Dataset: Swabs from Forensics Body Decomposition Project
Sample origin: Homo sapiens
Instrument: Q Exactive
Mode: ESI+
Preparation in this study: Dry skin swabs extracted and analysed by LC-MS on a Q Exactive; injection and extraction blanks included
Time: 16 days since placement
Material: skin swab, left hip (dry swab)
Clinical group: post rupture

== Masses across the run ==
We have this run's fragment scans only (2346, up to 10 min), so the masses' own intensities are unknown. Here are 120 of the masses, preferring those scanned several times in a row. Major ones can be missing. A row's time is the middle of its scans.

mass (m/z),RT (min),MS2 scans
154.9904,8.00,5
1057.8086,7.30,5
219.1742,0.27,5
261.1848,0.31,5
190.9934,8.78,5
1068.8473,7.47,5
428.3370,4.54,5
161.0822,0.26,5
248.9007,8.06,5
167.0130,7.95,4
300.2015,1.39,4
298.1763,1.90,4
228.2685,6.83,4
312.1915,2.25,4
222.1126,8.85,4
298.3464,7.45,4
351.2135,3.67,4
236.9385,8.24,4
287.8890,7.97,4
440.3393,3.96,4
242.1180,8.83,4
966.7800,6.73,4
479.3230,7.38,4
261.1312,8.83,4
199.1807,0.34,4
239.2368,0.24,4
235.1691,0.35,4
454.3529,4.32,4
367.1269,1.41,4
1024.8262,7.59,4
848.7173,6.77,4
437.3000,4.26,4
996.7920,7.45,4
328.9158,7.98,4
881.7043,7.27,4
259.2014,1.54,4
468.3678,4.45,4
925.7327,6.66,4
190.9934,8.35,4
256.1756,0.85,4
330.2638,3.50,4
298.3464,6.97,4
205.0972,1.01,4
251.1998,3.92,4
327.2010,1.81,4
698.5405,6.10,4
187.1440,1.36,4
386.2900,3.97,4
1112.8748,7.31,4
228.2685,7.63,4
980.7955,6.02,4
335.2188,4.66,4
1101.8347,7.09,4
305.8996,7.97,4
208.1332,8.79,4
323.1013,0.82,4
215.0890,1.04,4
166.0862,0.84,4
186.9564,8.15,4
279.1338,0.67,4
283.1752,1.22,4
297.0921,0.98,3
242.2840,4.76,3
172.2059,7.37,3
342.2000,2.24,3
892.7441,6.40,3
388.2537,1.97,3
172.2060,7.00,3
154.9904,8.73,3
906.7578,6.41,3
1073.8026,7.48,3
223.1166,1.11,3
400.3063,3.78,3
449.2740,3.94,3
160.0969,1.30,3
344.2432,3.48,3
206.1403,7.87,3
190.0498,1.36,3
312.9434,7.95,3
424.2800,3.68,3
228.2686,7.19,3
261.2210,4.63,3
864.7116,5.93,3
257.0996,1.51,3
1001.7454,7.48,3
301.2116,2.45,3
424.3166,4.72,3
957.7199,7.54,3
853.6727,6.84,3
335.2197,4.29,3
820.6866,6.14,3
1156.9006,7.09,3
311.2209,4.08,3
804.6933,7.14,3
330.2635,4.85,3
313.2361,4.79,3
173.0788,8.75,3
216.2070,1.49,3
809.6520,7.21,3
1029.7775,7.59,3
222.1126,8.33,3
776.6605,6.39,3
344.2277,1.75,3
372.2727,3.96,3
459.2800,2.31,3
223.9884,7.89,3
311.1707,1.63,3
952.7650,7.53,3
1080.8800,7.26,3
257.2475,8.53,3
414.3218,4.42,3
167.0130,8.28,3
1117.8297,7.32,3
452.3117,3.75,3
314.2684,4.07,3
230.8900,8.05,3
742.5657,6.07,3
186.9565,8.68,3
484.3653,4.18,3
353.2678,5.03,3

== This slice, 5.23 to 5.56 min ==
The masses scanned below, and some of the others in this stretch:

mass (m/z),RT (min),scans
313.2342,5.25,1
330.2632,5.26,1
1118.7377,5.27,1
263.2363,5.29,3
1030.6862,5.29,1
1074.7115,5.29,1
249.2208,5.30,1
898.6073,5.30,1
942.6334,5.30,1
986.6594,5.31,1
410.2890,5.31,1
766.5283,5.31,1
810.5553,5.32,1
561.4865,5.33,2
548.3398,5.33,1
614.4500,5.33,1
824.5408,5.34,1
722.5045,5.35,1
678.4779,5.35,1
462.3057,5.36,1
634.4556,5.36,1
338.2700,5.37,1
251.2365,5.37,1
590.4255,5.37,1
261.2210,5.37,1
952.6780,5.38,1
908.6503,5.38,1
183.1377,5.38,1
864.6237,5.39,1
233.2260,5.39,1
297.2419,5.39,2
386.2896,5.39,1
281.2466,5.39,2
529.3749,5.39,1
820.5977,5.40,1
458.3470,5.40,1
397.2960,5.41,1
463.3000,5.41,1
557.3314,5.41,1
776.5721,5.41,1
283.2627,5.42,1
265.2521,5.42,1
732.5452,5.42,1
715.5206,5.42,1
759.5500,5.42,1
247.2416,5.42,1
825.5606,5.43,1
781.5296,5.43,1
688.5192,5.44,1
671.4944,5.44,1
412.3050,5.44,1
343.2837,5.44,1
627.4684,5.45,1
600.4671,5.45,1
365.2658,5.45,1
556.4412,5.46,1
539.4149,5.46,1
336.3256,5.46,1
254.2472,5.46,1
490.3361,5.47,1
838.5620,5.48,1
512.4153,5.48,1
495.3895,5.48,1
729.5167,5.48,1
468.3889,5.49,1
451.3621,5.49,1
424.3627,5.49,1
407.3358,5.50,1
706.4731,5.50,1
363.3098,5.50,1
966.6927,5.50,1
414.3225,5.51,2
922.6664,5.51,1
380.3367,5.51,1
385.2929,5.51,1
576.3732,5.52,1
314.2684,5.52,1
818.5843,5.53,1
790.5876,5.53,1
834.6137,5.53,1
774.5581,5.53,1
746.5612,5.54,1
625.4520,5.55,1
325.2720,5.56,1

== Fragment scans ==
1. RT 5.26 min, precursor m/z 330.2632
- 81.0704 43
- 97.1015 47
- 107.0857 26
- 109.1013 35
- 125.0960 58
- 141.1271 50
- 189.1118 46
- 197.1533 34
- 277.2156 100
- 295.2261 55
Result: C18H36NO4+; most likely C18H32O4 as [M+NH4]+. No structure assigned.
Annotated peaks: m/z 81.0704 C6H9+ | m/z 97.1015 C7H13+ | m/z 107.0857 C8H11+ | m/z 109.1013 C8H13+ | m/z 125.0960 C8H13O+ | m/z 141.1271 C9H17O+ | m/z 189.1118 C9H17O4+ | m/z 197.1533 C12H21O2+ | m/z 277.2156 C18H29O2+ | m/z 295.2261 C18H31O3+

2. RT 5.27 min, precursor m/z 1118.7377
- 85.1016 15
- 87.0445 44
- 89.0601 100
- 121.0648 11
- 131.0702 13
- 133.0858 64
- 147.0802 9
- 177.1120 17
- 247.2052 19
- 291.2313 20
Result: Low-mass fragments fit 89.0601 C4H9O2+, 87.0445 C4H7O2+, 85.1016 C6H13+. No confident formula. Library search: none.

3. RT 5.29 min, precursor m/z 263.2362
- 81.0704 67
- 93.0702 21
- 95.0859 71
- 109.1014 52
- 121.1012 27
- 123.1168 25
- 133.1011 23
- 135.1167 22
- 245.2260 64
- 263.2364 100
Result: The ion is C18H31O+. Likely class: Fatty Acyls.
Annotated peaks: m/z 81.0704 C6H9+ | m/z 93.0702 C7H9+ | m/z 95.0859 C7H11+ | m/z 109.1014 C8H13+ | m/z 121.1012 C9H13+ | m/z 123.1168 C9H15+ | m/z 133.1011 C10H13+ | m/z 135.1167 C10H15+ | m/z 245.2260 C18H29+ | m/z 263.2364 precursor

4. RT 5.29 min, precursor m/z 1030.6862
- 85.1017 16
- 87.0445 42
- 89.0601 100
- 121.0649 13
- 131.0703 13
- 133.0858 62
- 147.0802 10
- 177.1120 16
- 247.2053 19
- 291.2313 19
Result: Likely CCCCCCCCCc1ccc(OCCOCCOCCOCCOCCOCCOCCOCCOCCOCCOCCOCCOCCOCCOCCOCCOCCOCCO)cc1 (C51H96O19, [M+NH4]+).
Candidates for C51H96O19 [M+NH4]+, with the chance of each: CCCCCCCCCc1ccc(OCCOCCOCCOCCOCCOCCOCCOCCOCCOCCOCCOCCOCCOCCOCCOCCOCCOCCO)cc1 0.74 | something else 0.26
Annotated peaks: m/z 85.1017 C6H13+ (*CCCCCC) | m/z 87.0445 C4H7O2+ | m/z 89.0601 C4H9O2+ (*CCOCCO) | m/z 121.0649 C8H9O+ | m/z 131.0703 C6H11O3+ | m/z 133.0858 C6H13O3+ (*CCOCCOCCO) | m/z 147.0802 C10H11O+ | m/z 177.1120 C8H17O4+ (*CCOCCOCCOCCO) | m/z 247.2053 C17H27O+ (*CCOc1ccc(CCCCCCCCC)cc1) | m/z 291.2313 C19H31O2+ (*CCOCCOc1ccc(CCCCCCCCC)cc1)

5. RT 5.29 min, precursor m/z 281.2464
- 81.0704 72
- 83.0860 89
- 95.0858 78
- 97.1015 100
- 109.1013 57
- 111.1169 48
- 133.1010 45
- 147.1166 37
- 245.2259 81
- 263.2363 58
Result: C18H33O2+; most likely C18H32O2 as [M+H]+. No structure assigned. Likely class: Fatty Acyls.
Annotated peaks: m/z 81.0704 C6H9+ | m/z 83.0860 C6H11+ | m/z 95.0858 C7H11+ | m/z 97.1015 C7H13+ | m/z 109.1013 C8H13+ | m/z 111.1169 C8H15+ | m/z 133.1010 C10H13+ | m/z 147.1166 C11H15+ | m/z 245.2259 C18H29+ | m/z 263.2363 C18H31O+

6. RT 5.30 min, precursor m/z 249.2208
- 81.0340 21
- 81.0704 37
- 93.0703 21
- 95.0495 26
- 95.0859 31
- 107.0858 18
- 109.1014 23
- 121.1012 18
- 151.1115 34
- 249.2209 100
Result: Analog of b-Caryophyllene oxide (C=C1CCC2OC2(C)CCC2C1CC2(C)C); mass difference +28.0313, +C2H4. (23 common, 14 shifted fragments) Formula C17H28O, [M+H]+. The scaffold is a hypothesis.
Annotated peaks: m/z 81.0704 C6H9+ | m/z 93.0703 C7H9+ | m/z 95.0495 C6H7O+ | m/z 95.0859 C7H11+ | m/z 107.0858 C8H11+ | m/z 109.1014 C8H13+ | m/z 121.1012 C9H13+ | m/z 151.1115 C10H15O+ | m/z 249.2209 precursor

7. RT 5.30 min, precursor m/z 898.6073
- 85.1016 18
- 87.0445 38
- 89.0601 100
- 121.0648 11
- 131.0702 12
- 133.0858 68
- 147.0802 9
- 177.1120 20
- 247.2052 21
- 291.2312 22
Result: Tentatively CCCCCCCCCc1ccc(OCCOCCOCCOCCOCCOCCOCCOCCOCCOCCOCCOCCOCCOCCOCCO)cc1 or a related isomer (C45H84O16, [M+NH4]+).
Candidates for C45H84O16 [M+NH4]+, with the chance of each: CCCCCCCCCc1ccc(OCCOCCOCCOCCOCCOCCOCCOCCOCCOCCOCCOCCOCCOCCOCCO)cc1 0.39 | CCC(C)CCC(CC)c1ccc(OCCOCCOCCOCCOCCOCCOCCOCCOCCOCCOCCOCCOCCOCCOCCO)cc1 0.04 | something else 0.57
Annotated peaks: m/z 85.1016 C6H13+ | m/z 87.0445 C4H7O2+ | m/z 89.0601 C4H9O2+ | m/z 121.0648 C8H9O+ | m/z 131.0702 C6H11O3+ | m/z 133.0858 C6H13O3+ | m/z 147.0802 C10H11O+ | m/z 177.1120 C8H17O4+ | m/z 247.2052 C17H27O+ | m/z 291.2312 C19H31O2+

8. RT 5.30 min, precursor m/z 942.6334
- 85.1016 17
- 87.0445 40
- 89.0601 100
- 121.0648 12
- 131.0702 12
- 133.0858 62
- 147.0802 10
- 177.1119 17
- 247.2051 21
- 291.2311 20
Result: Tentatively CCCCCCCCCc1ccc(OCCOCCOCCOCCOCCOCCOCCOCCOCCOCCOCCOCCOCCOCCOCCOCCO)cc1 or a related isomer (C47H88O17, [M+NH4]+).
Candidates for C47H88O17 [M+NH4]+, with the chance of each: CCCCCCCCCc1ccc(OCCOCCOCCOCCOCCOCCOCCOCCOCCOCCOCCOCCOCCOCCOCCOCCO)cc1 0.22 | something else 0.78
Annotated peaks: m/z 85.1016 C6H13+ | m/z 87.0445 C4H7O2+ | m/z 89.0601 C4H9O2+ | m/z 121.0648 C8H9O+ | m/z 131.0702 C6H11O3+ | m/z 133.0858 C6H13O3+ | m/z 147.0802 C10H11O+ | m/z 177.1119 C8H17O4+ | m/z 247.2051 C17H27O+ | m/z 291.2311 C19H31O2+

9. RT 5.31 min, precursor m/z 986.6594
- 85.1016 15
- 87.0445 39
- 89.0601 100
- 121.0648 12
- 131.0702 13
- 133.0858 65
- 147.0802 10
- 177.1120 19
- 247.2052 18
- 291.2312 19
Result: Tentatively CCCCCCCCCc1ccc(OCCOCCOCCOCCOCCOCCOCCOCCOCCOCCOCCOCCOCCOCCOCCOCCOCCO)cc1 (C49H92O18, [M+NH4]+).
Candidates for C49H92O18 [M+NH4]+, with the chance of each: CCCCCCCCCc1ccc(OCCOCCOCCOCCOCCOCCOCCOCCOCCOCCOCCOCCOCCOCCOCCOCCOCCO)cc1 0.60 | something else 0.40
Annotated peaks: m/z 85.1016 C6H13+ | m/z 87.0445 C4H7O2+ | m/z 89.0601 C4H9O2+ | m/z 121.0648 C8H9O+ | m/z 131.0702 C6H11O3+ | m/z 133.0858 C6H13O3+ | m/z 147.0802 C10H11O+ | m/z 177.1120 C8H17O4+ | m/z 247.2052 C17H27O+ | m/z 291.2312 C19H31O2+

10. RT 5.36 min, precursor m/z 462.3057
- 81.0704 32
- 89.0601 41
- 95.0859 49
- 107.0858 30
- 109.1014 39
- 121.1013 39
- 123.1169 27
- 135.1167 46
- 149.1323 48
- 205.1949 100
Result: C23H44NO8+; most likely C23H40O8 as [M+NH4]+. No structure assigned. Likely class: Carboxylic acids and derivatives.
Annotated peaks: m/z 81.0704 C6H9+ | m/z 89.0601 C4H9O2+ | m/z 95.0859 C7H11+ | m/z 107.0858 C8H11+ | m/z 109.1014 C8H13+ | m/z 121.1013 C9H13+ | m/z 123.1169 C9H15+ | m/z 135.1167 C10H15+ | m/z 149.1323 C11H17+ | m/z 205.1949 C15H25+

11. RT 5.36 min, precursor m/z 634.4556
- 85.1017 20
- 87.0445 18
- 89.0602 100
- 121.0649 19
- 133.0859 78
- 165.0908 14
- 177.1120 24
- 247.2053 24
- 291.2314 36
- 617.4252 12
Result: Formula C33H60O10, ion [M+NH4]+. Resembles Nonoxynol-9 (CCCCCCCCCc1ccc(OCCOCCOCCOCCOCCOCCOCCOCCOCCO)cc1) but not peak for peak; possibly an isomer. Class: Benzenoids / Phenol ethers.
Annotated peaks: m/z 85.1017 C6H13+ | m/z 87.0445 C4H7O2+ | m/z 89.0602 C4H9O2+ | m/z 121.0649 C8H9O+ | m/z 133.0859 C6H13O3+ | m/z 165.0908 C10H13O2+ | m/z 177.1120 C8H17O4+ | m/z 247.2053 C17H27O+ | m/z 291.2314 C19H31O2+ | m/z 617.4252 C33H61O10+

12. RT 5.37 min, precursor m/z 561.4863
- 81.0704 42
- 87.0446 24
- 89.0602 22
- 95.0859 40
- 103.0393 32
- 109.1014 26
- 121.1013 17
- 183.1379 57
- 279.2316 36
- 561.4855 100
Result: Appears at about the same time as scan 5, and the two masses fit one molecule, C18H32O2, as [M+H]+ there and [2M+H]+ here. The ion is then C36H65O4+.
Annotated peaks: m/z 81.0704 C6H9+ | m/z 87.0446 C4H7O2+ | m/z 95.0859 C7H11+ | m/z 103.0393 C4H7O3+ | m/z 109.1014 C8H13+ | m/z 121.1013 C9H13+ | m/z 183.1379 C11H19O2+ | m/z 279.2316 C18H31O2+ | m/z 561.4855 precursor

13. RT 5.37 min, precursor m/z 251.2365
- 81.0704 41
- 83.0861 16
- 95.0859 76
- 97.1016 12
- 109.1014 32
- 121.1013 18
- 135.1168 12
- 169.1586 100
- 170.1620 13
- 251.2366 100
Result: The ion is C17H31O+. Likely class: Organooxygen compounds.
Annotated peaks: m/z 81.0704 C6H9+ | m/z 83.0861 C6H11+ | m/z 95.0859 C7H11+ | m/z 97.1016 C7H13+ | m/z 109.1014 C8H13+ | m/z 121.1013 C9H13+ | m/z 135.1168 C10H15+ | m/z 169.1586 C11H21O+ | m/z 251.2366 precursor

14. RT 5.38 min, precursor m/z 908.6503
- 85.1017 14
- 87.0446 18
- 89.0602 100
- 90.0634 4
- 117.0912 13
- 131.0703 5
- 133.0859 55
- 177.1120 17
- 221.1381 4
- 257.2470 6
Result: C44H94NO17+; most likely C44H90O17 as [M+NH4]+. No structure assigned. Likely class: Organooxygen compounds.
Annotated peaks: m/z 85.1017 C6H13+ | m/z 87.0446 C4H7O2+ | m/z 89.0602 C4H9O2+ | m/z 117.0912 C6H13O2+ | m/z 131.0703 C6H11O3+ | m/z 133.0859 C6H13O3+ | m/z 177.1120 C8H17O4+ | m/z 257.2470 C16H33O2+

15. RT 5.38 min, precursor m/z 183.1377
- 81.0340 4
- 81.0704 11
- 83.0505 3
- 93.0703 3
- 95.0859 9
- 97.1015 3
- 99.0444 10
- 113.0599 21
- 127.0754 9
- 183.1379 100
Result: The ion is C11H19O2+. Possibly formed in the source.
Annotated peaks: m/z 81.0340 C5H5O+ | m/z 81.0704 C6H9+ | m/z 93.0703 C7H9+ | m/z 95.0859 C7H11+ | m/z 97.1015 C7H13+ | m/z 99.0444 C5H7O2+ | m/z 113.0599 C6H9O2+ | m/z 127.0754 C7H11O2+ | m/z 183.1379 precursor

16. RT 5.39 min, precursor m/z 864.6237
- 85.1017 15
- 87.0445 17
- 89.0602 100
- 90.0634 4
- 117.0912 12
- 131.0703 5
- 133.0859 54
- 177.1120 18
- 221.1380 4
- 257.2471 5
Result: C42H90NO16+; most likely C42H86O16 as [M+NH4]+. No structure assigned. Likely class: Organooxygen compounds.
Annotated peaks: m/z 85.1017 C6H13+ | m/z 87.0445 C4H7O2+ | m/z 89.0602 C4H9O2+ | m/z 117.0912 C6H13O2+ | m/z 131.0703 C6H11O3+ | m/z 133.0859 C6H13O3+ | m/z 177.1120 C8H17O4+ | m/z 257.2471 C16H33O2+

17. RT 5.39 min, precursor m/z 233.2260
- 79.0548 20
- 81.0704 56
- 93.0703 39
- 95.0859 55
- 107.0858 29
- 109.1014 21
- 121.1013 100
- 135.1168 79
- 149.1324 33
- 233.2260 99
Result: The ion is C17H29+.
Candidates for C17H30O [M+H-H2O]+, with the chance of each: heptadeca-7,9,12-trien-6-ol, CCCCC=CCC=CC=CC(O)CCCCC 0.11 | C=CCCCCCC(O)C=CC=CCCCCC (in silico) 0.04 | something else 0.85
Annotated peaks: m/z 79.0548 C6H7+ | m/z 81.0704 C6H9+ | m/z 93.0703 C7H9+ | m/z 95.0859 C7H11+ | m/z 107.0858 C8H11+ | m/z 109.1014 C8H13+ | m/z 121.1013 C9H13+ | m/z 135.1168 C10H15+ | m/z 149.1324 C11H17+ | m/z 233.2260 precursor

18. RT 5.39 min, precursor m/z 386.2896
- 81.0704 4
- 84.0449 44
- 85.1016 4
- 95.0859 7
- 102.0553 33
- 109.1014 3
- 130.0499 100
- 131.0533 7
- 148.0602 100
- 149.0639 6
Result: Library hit: CCCCCCCCCCCCCCCC(=O)NC(CCC(=O)O)C(=O)O; C21H39NO5; [M+H]+. Branching and double-bond position are not determined by this spectrum.
Annotated peaks: m/z 81.0704 C6H9+ | m/z 84.0449 C4H6NO+ | m/z 85.1016 C6H13+ | m/z 95.0859 C7H11+ | m/z 102.0553 C4H8NO2+ | m/z 109.1014 C8H13+ | m/z 130.0499 C5H8NO3+ | m/z 148.0602 C5H10NO4+

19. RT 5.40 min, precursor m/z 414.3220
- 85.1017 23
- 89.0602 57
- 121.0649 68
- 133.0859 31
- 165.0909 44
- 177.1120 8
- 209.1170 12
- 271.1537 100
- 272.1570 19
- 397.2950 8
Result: The ion is C23H44NO5+.
Annotated peaks: m/z 85.1017 C6H13+ | m/z 121.0649 C8H9O+ | m/z 165.0909 C10H13O2+ | m/z 209.1170 C12H17O3+ | m/z 271.1537 C14H23O5+ | m/z 397.2950 C23H41O5+

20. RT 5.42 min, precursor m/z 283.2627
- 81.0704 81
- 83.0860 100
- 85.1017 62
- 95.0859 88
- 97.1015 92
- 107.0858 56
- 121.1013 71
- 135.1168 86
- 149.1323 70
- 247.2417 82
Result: The ion is C18H35O2+.
Annotated peaks: m/z 81.0704 C6H9+ | m/z 83.0860 C6H11+ | m/z 85.1017 C6H13+ | m/z 95.0859 C7H11+ | m/z 97.1015 C7H13+ | m/z 107.0858 C8H11+ | m/z 121.1013 C9H13+ | m/z 135.1168 C10H15+ | m/z 149.1323 C11H17+ | m/z 247.2417 C18H31+

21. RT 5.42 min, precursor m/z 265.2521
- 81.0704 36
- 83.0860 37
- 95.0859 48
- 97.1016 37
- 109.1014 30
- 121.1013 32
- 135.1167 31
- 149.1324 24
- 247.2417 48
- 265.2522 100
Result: The ion is C18H33O+. Likely class: Fatty Acyls.
Annotated peaks: m/z 81.0704 C6H9+ | m/z 83.0860 C6H11+ | m/z 95.0859 C7H11+ | m/z 97.1016 C7H13+ | m/z 109.1014 C8H13+ | m/z 121.1013 C9H13+ | m/z 135.1167 C10H15+ | m/z 149.1324 C11H17+ | m/z 247.2417 C18H31+ | m/z 265.2522 precursor

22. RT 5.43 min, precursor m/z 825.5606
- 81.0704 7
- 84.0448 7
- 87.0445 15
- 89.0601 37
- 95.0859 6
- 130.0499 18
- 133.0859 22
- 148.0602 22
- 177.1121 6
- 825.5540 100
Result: Low-mass fragments fit 130.0499 C5H8NO3+, 95.0859 C7H11+, 89.0601 C4H9O2+, 87.0445 C4H7O2+, 84.0448 C4H6NO+, 81.0704 C6H9+. No confident formula. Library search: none.

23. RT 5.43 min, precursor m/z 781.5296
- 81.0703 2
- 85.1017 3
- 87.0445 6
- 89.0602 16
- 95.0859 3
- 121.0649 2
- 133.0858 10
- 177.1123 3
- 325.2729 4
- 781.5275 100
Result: C38H78NaO14+; most likely C38H78O14 as [M+Na]+. No structure assigned. Likely class: Organooxygen compounds. This ion alone may not settle the call.
Annotated peaks: m/z 81.0703 C6H9+ | m/z 85.1017 C6H13+ | m/z 87.0445 C4H7O2+ | m/z 89.0602 C4H9O2+ | m/z 95.0859 C7H11+ | m/z 121.0649 C8H9O+ | m/z 133.0858 C6H13O3+ | m/z 177.1123 C8H17O4+ | m/z 781.5275 precursor

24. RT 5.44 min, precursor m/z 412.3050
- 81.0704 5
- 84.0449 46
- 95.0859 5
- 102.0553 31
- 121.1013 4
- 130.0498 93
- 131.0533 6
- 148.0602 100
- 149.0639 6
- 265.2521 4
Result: A weak lead: FA 18:1 amide of glutamic acid, C23H41NO5, [M+H]+.
Annotated peaks: m/z 81.0704 C6H9+ | m/z 84.0449 C4H6NO+ | m/z 95.0859 C7H11+ | m/z 102.0553 C4H8NO2+ | m/z 130.0498 C5H8NO3+ | m/z 148.0602 C5H10NO4+

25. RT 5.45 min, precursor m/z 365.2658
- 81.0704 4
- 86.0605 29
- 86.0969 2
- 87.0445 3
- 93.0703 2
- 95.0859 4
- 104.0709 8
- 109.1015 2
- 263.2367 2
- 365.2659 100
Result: The ion is C20H38NaO4+. This ion alone may not settle the call.

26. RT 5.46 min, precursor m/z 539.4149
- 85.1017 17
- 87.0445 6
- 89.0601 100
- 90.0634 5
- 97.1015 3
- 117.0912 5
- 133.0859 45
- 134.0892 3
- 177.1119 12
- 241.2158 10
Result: Likely Octaethylene glycol monododecyl ether, CCCCCCCCCCCCOCCOCCOCCOCCOCCOCCOCCOCCO or a close isomer (C28H58O9, [M+H]+). Likely class: Organooxygen compounds.
Annotated peaks: m/z 85.1017 C6H13+ | m/z 87.0445 C4H7O2+ | m/z 89.0601 C4H9O2+ | m/z 117.0912 C6H13O2+ | m/z 133.0859 C6H13O3+ | m/z 177.1119 C8H17O4+ | m/z 241.2158 C15H29O2+

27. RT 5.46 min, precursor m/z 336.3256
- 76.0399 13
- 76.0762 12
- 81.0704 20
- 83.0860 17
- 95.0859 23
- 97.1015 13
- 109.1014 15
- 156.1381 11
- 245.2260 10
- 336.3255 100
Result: A weak lead: FA 22:2 amide, C22H41NO, [M+H]+.
Annotated peaks: m/z 76.0762 C3H10NO+ | m/z 81.0704 C6H9+ | m/z 83.0860 C6H11+ | m/z 95.0859 C7H11+ | m/z 97.1015 C7H13+ | m/z 109.1014 C8H13+ | m/z 156.1381 C9H18NO+ | m/z 336.3255 precursor

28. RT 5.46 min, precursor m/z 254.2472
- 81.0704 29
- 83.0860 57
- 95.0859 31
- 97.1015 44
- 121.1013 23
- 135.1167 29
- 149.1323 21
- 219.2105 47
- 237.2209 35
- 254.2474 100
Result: C16H32NO+; most likely C16H31NO as [M+H]+. No structure assigned. Likely class: Fatty Acyls.
Annotated peaks: m/z 81.0704 C6H9+ | m/z 83.0860 C6H11+ | m/z 95.0859 C7H11+ | m/z 97.1015 C7H13+ | m/z 121.1013 C9H13+ | m/z 135.1167 C10H15+ | m/z 219.2105 C16H27+ | m/z 237.2209 C16H29O+ | m/z 254.2474 precursor

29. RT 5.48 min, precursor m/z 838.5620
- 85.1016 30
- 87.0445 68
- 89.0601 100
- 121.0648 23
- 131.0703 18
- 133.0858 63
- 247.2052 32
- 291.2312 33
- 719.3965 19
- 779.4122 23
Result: Best ion formula, uncertain: C46H80NO12+. This ion alone may not settle the call.
Annotated peaks: m/z 85.1016 C6H13+ | m/z 87.0445 C4H7O2+ | m/z 121.0648 C8H9O+ | m/z 131.0703 C6H11O3+ | m/z 247.2052 C17H27O+ | m/z 291.2312 C19H31O2+

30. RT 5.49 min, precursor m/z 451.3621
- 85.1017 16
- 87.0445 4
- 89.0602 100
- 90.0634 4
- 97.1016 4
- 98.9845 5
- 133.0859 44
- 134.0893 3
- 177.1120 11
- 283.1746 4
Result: Tentatively Hexaethylene glycol monododecyl ether, CCCCCCCCCCCCOCCOCCOCCOCCOCCOCCO or a related isomer (C24H50O7, [M+H]+). Likely class: Organooxygen compounds.
Annotated peaks: m/z 85.1017 C6H13+ | m/z 283.1746 C12H27O7+

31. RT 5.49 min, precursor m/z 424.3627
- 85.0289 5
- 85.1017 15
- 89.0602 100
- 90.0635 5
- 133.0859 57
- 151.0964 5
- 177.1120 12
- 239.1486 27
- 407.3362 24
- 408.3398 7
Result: Likely Laureth-5, CCCCCCCCCCCCOCCOCCOCCOCCOCCO or a close isomer (C22H46O6, [M+NH4]+). Likely class: Organooxygen compounds.
Annotated peaks: m/z 85.0289 C4H5O2+ | m/z 85.1017 C6H13+ | m/z 151.0964 C6H15O4+ | m/z 239.1486 C10H23O6+ | m/z 407.3362 C22H47O6+

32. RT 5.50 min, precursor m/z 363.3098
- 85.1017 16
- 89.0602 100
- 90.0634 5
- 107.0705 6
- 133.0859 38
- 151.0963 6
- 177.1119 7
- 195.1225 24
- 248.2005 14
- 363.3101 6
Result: Tentatively 3,6,9,12-Tetraoxatetracosan-1-ol, CCCCCCCCCCCCOCCOCCOCCOCCO or a related isomer (C20H42O5, [M+H]+). Likely class: Organooxygen compounds.
Candidates for C20H42O5 [M+H]+, with the chance of each: 3,6,9,12-Tetraoxatetracosan-1-ol, CCCCCCCCCCCCOCCOCCOCCOCCO 0.30 | 2-[2-[2-[2-(3-methylundecoxy)ethoxy]ethoxy]ethoxy]ethanol, CCCCCCCCC(C)CCOCCOCCOCCOCCO 0.03 | something else 0.67
Annotated peaks: m/z 85.1017 C6H13+ | m/z 107.0705 C4H11O3+ | m/z 151.0963 C6H15O4+ | m/z 195.1225 C8H19O5+ | m/z 363.3101 precursor

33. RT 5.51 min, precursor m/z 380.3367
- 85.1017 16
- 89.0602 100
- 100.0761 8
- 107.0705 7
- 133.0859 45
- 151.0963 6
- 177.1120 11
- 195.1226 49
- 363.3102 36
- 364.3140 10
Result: Elutes with scan 32, and the two masses fit one molecule, C20H42O5, as [M+H]+ there and [M+NH4]+ here. Likely 3,6,9,12-Tetraoxatetracosan-1-ol, CCCCCCCCCCCCOCCOCCOCCOCCO or a close isomer (C20H42O5, [M+NH4]+). Likely class: Organooxygen compounds.
Annotated peaks: m/z 85.1017 C6H13+ | m/z 107.0705 C4H11O3+ | m/z 151.0963 C6H15O4+ | m/z 195.1226 C8H19O5+ | m/z 363.3102 C20H43O5+

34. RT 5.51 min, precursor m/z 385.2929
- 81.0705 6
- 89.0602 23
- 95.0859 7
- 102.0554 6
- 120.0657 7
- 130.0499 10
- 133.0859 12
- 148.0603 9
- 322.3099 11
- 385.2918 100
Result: Comes out with scan 33, and together they fit one molecule, C20H42O5, as [M+NH4]+ there and [M+Na]+ here. Tentatively 3,6,9,12-Tetraoxatetracosan-1-ol, CCCCCCCCCCCCOCCOCCOCCOCCO or a related isomer (C20H42O5, [M+Na]+). Likely class: Organooxygen compounds. This ion alone may not settle the call.
Annotated peaks: m/z 81.0705 C6H9+ | m/z 95.0859 C7H11+ | m/z 385.2918 precursor

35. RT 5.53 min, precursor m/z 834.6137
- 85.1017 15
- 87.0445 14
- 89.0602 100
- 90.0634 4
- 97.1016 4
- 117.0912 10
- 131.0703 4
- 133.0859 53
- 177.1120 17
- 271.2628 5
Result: Tentatively CCCCCCCCCCCCCOCCOCCOCCOCCOCCOCCOCCOCCOCCOCCOCCOCCOCCOCCO or a related isomer (C41H84O15, [M+NH4]+). Likely class: Organooxygen compounds.
Candidates for C41H84O15 [M+NH4]+, with the chance of each: CCCCCCCCCCCCCOCCOCCOCCOCCOCCOCCOCCOCCOCCOCCOCCOCCOCCOCCO 0.37 | CC(C)CCCCCCCCCCOCCOCCOCCOCCOCCOCCOCCOCCOCCOCCOCCOCCOCCOCCO 0.05 | something else 0.58
Annotated peaks: m/z 85.1017 C6H13+ | m/z 87.0445 C4H7O2+ | m/z 89.0602 C4H9O2+ | m/z 117.0912 C6H13O2+ | m/z 131.0703 C6H11O3+ | m/z 133.0859 C6H13O3+ | m/z 177.1120 C8H17O4+ | m/z 271.2628 C17H35O2+

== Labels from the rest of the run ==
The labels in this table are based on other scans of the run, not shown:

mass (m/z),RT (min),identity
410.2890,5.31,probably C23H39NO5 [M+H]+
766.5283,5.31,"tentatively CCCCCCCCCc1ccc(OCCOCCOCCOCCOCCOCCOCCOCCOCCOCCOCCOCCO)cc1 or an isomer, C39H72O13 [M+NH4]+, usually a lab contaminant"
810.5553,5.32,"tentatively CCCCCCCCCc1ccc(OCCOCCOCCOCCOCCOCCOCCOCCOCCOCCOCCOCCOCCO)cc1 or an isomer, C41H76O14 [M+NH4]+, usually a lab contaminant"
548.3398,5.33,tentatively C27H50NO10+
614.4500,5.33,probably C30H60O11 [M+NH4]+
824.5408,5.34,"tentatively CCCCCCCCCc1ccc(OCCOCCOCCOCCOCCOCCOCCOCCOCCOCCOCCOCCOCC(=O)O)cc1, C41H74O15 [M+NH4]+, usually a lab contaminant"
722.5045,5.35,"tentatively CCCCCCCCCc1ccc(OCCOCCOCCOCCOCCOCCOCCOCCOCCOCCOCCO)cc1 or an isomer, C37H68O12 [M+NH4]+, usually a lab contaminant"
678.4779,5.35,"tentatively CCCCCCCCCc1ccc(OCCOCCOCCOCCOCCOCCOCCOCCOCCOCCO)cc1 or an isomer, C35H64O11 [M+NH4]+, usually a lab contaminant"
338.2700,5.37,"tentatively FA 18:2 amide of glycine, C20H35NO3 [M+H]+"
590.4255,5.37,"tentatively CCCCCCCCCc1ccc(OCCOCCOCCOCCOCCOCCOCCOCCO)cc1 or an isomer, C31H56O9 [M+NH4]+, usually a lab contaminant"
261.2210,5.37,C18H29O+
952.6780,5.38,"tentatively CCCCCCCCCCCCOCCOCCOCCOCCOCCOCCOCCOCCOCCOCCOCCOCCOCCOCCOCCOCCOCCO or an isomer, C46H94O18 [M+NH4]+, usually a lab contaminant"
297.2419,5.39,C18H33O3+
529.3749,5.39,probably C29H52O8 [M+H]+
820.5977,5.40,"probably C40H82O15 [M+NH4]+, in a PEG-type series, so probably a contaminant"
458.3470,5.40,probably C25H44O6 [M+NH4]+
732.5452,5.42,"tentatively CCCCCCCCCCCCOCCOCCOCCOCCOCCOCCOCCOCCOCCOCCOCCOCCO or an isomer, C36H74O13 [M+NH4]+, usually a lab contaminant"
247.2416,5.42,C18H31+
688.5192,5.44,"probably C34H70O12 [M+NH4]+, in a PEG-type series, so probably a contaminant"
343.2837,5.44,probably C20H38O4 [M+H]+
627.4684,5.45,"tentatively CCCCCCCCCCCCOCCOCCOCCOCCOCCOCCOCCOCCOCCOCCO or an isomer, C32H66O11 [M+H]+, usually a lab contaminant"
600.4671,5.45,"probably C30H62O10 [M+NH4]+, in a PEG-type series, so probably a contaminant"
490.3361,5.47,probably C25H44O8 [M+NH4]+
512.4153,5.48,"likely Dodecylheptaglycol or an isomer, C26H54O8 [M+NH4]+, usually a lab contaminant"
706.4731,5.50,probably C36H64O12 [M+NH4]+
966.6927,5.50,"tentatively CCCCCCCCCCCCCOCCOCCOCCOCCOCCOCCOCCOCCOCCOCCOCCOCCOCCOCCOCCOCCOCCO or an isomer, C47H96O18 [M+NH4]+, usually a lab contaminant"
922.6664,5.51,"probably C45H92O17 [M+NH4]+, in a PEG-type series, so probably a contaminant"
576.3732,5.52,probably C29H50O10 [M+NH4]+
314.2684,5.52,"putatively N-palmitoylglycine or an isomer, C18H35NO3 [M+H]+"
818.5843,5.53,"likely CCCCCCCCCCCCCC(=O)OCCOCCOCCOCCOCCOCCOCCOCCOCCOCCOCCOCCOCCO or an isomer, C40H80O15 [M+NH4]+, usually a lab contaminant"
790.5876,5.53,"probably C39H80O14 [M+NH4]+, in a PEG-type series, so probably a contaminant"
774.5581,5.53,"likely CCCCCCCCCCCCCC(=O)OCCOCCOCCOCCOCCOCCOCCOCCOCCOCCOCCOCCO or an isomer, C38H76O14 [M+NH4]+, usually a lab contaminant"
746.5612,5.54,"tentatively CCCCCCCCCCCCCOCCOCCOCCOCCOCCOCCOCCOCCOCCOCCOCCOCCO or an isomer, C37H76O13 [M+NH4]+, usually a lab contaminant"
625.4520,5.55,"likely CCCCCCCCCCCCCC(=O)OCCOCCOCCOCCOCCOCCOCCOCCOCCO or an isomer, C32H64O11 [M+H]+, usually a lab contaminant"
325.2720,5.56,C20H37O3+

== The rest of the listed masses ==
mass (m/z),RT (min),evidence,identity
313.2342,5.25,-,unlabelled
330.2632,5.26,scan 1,probably C18H32O4 [M+NH4]+
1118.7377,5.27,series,"probably a PEG-type polymer or detergent, in a series 44.026 Da apart in neutral mass"
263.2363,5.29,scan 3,C18H31O+
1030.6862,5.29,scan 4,"likely CCCCCCCCCc1ccc(OCCOCCOCCOCCOCCOCCOCCOCCOCCOCCOCCOCCOCCOCCOCCOCCOCCOCCO)cc1, C51H96O19 [M+NH4]+, usually a lab contaminant"
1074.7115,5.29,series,"probably a PEG-type polymer or detergent, in a series 44.026 Da apart in neutral mass"
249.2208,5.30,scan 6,probably C17H28O [M+H]+
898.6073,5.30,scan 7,"tentatively CCCCCCCCCc1ccc(OCCOCCOCCOCCOCCOCCOCCOCCOCCOCCOCCOCCOCCOCCOCCO)cc1 or an isomer, C45H84O16 [M+NH4]+, usually a lab contaminant"
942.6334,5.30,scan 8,"tentatively CCCCCCCCCc1ccc(OCCOCCOCCOCCOCCOCCOCCOCCOCCOCCOCCOCCOCCOCCOCCOCCO)cc1 or an isomer, C47H88O17 [M+NH4]+, usually a lab contaminant"
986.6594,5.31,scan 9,"tentatively CCCCCCCCCc1ccc(OCCOCCOCCOCCOCCOCCOCCOCCOCCOCCOCCOCCOCCOCCOCCOCCOCCO)cc1, C49H92O18 [M+NH4]+, usually a lab contaminant"
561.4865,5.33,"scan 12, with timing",probably [2M+H]+ of the molecule that gives 281.2466 (C18H32O2)
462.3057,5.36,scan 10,probably C23H40O8 [M+NH4]+
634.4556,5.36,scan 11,"tentatively Nonoxynol-9 or an isomer, C33H60O10 [M+NH4]+, usually a lab contaminant"
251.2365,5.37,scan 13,C17H31O+
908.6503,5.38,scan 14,"probably C44H90O17 [M+NH4]+, in a PEG-type series, so probably a contaminant"
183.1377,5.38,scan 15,C11H19O2+
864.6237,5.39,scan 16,"probably C42H86O16 [M+NH4]+, in a PEG-type series, so probably a contaminant"
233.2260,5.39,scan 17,C17H29+
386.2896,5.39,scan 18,"putatively CCCCCCCCCCCCCCCC(=O)NC(CCC(=O)O)C(=O)O or an isomer, C21H39NO5 [M+H]+"
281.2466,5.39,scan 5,probably C18H32O2 [M+H]+
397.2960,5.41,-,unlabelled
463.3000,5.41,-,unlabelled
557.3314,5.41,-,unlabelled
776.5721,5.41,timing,probably [M+NH4]+ of the molecule that gives 781.5296 (C38H78O14)
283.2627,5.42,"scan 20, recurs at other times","C18H35O2+ (perhaps background, or a peak's tail)"
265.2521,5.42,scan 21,C18H33O+
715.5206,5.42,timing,"probably [M+H]+ of the molecule that gives 732.5452 (C36H74O13), usually a lab contaminant"
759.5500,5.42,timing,probably [M+H]+ of the molecule that gives 781.5296 (C38H78O14)
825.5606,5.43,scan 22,unlabelled
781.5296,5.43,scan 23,probably C38H78O14 [M+Na]+
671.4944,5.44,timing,"probably [M+H]+ of the molecule that gives 688.5192 (C34H70O12), in a PEG-type series, so probably a contaminant"
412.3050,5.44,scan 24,"tentatively FA 18:1 amide of glutamic acid, C23H41NO5 [M+H]+"
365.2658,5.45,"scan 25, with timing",probably [M+Na]+ of the molecule that gives 343.2837 (C20H38O4)
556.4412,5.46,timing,"probably [M+NH4]+ of the molecule that gives 539.4149 (likely Octaethylene glycol monododecyl ether or an isomer), usually a lab contaminant"
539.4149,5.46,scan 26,"likely Octaethylene glycol monododecyl ether or an isomer, C28H58O9 [M+H]+, usually a lab contaminant"
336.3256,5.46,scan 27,"tentatively FA 22:2 amide, C22H41NO [M+H]+, usually a lab contaminant"
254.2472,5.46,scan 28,probably C16H31NO [M+H]+
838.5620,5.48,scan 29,tentatively C46H80NO12+
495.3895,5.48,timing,"probably [M+H]+ of the molecule that gives 512.4153 (likely Dodecylheptaglycol or an isomer), usually a lab contaminant"
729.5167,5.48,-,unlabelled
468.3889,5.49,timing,"probably [M+NH4]+ of the molecule that gives 451.3621 (tentatively Hexaethylene glycol monododecyl ether or an isomer), usually a lab contaminant"
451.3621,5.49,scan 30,"tentatively Hexaethylene glycol monododecyl ether or an isomer, C24H50O7 [M+H]+, usually a lab contaminant"
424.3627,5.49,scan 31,"likely Laureth-5 or an isomer, C22H46O6 [M+NH4]+, usually a lab contaminant"
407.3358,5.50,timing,"probably [M+H]+ of the molecule that gives 424.3627 (likely Laureth-5 or an isomer), usually a lab contaminant"
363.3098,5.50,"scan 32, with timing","probably [M+H]+ of the molecule that gives 380.3367 (likely 3,6,9,12-Tetraoxatetracosan-1-ol or an isomer), usually a lab contaminant"
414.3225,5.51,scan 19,C23H44NO5+
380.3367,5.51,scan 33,"likely 3,6,9,12-Tetraoxatetracosan-1-ol or an isomer, C20H42O5 [M+NH4]+, usually a lab contaminant"
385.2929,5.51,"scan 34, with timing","probably [M+Na]+ of the molecule that gives 380.3367 (likely 3,6,9,12-Tetraoxatetracosan-1-ol or an isomer), usually a lab contaminant"
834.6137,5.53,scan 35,"tentatively CCCCCCCCCCCCCOCCOCCOCCOCCOCCOCCOCCOCCOCCOCCOCCOCCOCCOCCO or an isomer, C41H84O15 [M+NH4]+, usually a lab contaminant"

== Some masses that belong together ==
- At 5.39 min, 2 masses probably come from one molecule, C18H32O2: 281.2466 [M+H]+ and 561.4865 [2M+H]+.
- At 5.42 min, 2 masses probably come from one molecule, tentatively CCCCCCCCCCCCOCCOCCOCCOCCOCCOCCOCCOCCOCCOCCOCCOCCO or an isomer (C36H74O13), usually a lab contaminant: 732.5452 [M+NH4]+ and 715.5206 [M+H]+.
- At 5.43 min, 3 masses probably come from one molecule, C38H78O14: 781.5296 [M+Na]+, 759.5500 [M+H]+ and 776.5721 [M+NH4]+.
- At 5.44 min, 2 masses probably come from one molecule, C34H70O12, in a PEG-type series, so probably a contaminant: 688.5192 [M+NH4]+ and 671.4944 [M+H]+.
- At 5.44 min, 2 masses probably come from one molecule, C20H38O4: 343.2837 [M+H]+ and 365.2658 [M+Na]+.
- At 5.46 min, 2 masses probably come from one molecule, likely Octaethylene glycol monododecyl ether or an isomer (C28H58O9), usually a lab contaminant: 539.4149 [M+H]+ and 556.4412 [M+NH4]+.
- At 5.48 min, 2 masses probably come from one molecule, likely Dodecylheptaglycol or an isomer (C26H54O8), usually a lab contaminant: 512.4153 [M+NH4]+ and 495.3895 [M+H]+.
- At 5.49 min, 2 masses probably come from one molecule, tentatively Hexaethylene glycol monododecyl ether or an isomer (C24H50O7), usually a lab contaminant: 451.3621 [M+H]+ and 468.3889 [M+NH4]+.
- At 5.49 min, 2 masses probably come from one molecule, likely Laureth-5 or an isomer (C22H46O6), usually a lab contaminant: 424.3627 [M+NH4]+ and 407.3358 [M+H]+.
- At 5.51 min, 3 masses probably come from one molecule, likely 3,6,9,12-Tetraoxatetracosan-1-ol or an isomer (C20H42O5), usually a lab contaminant: 380.3367 [M+NH4]+, 363.3098 [M+H]+ and 385.2929 [M+Na]+.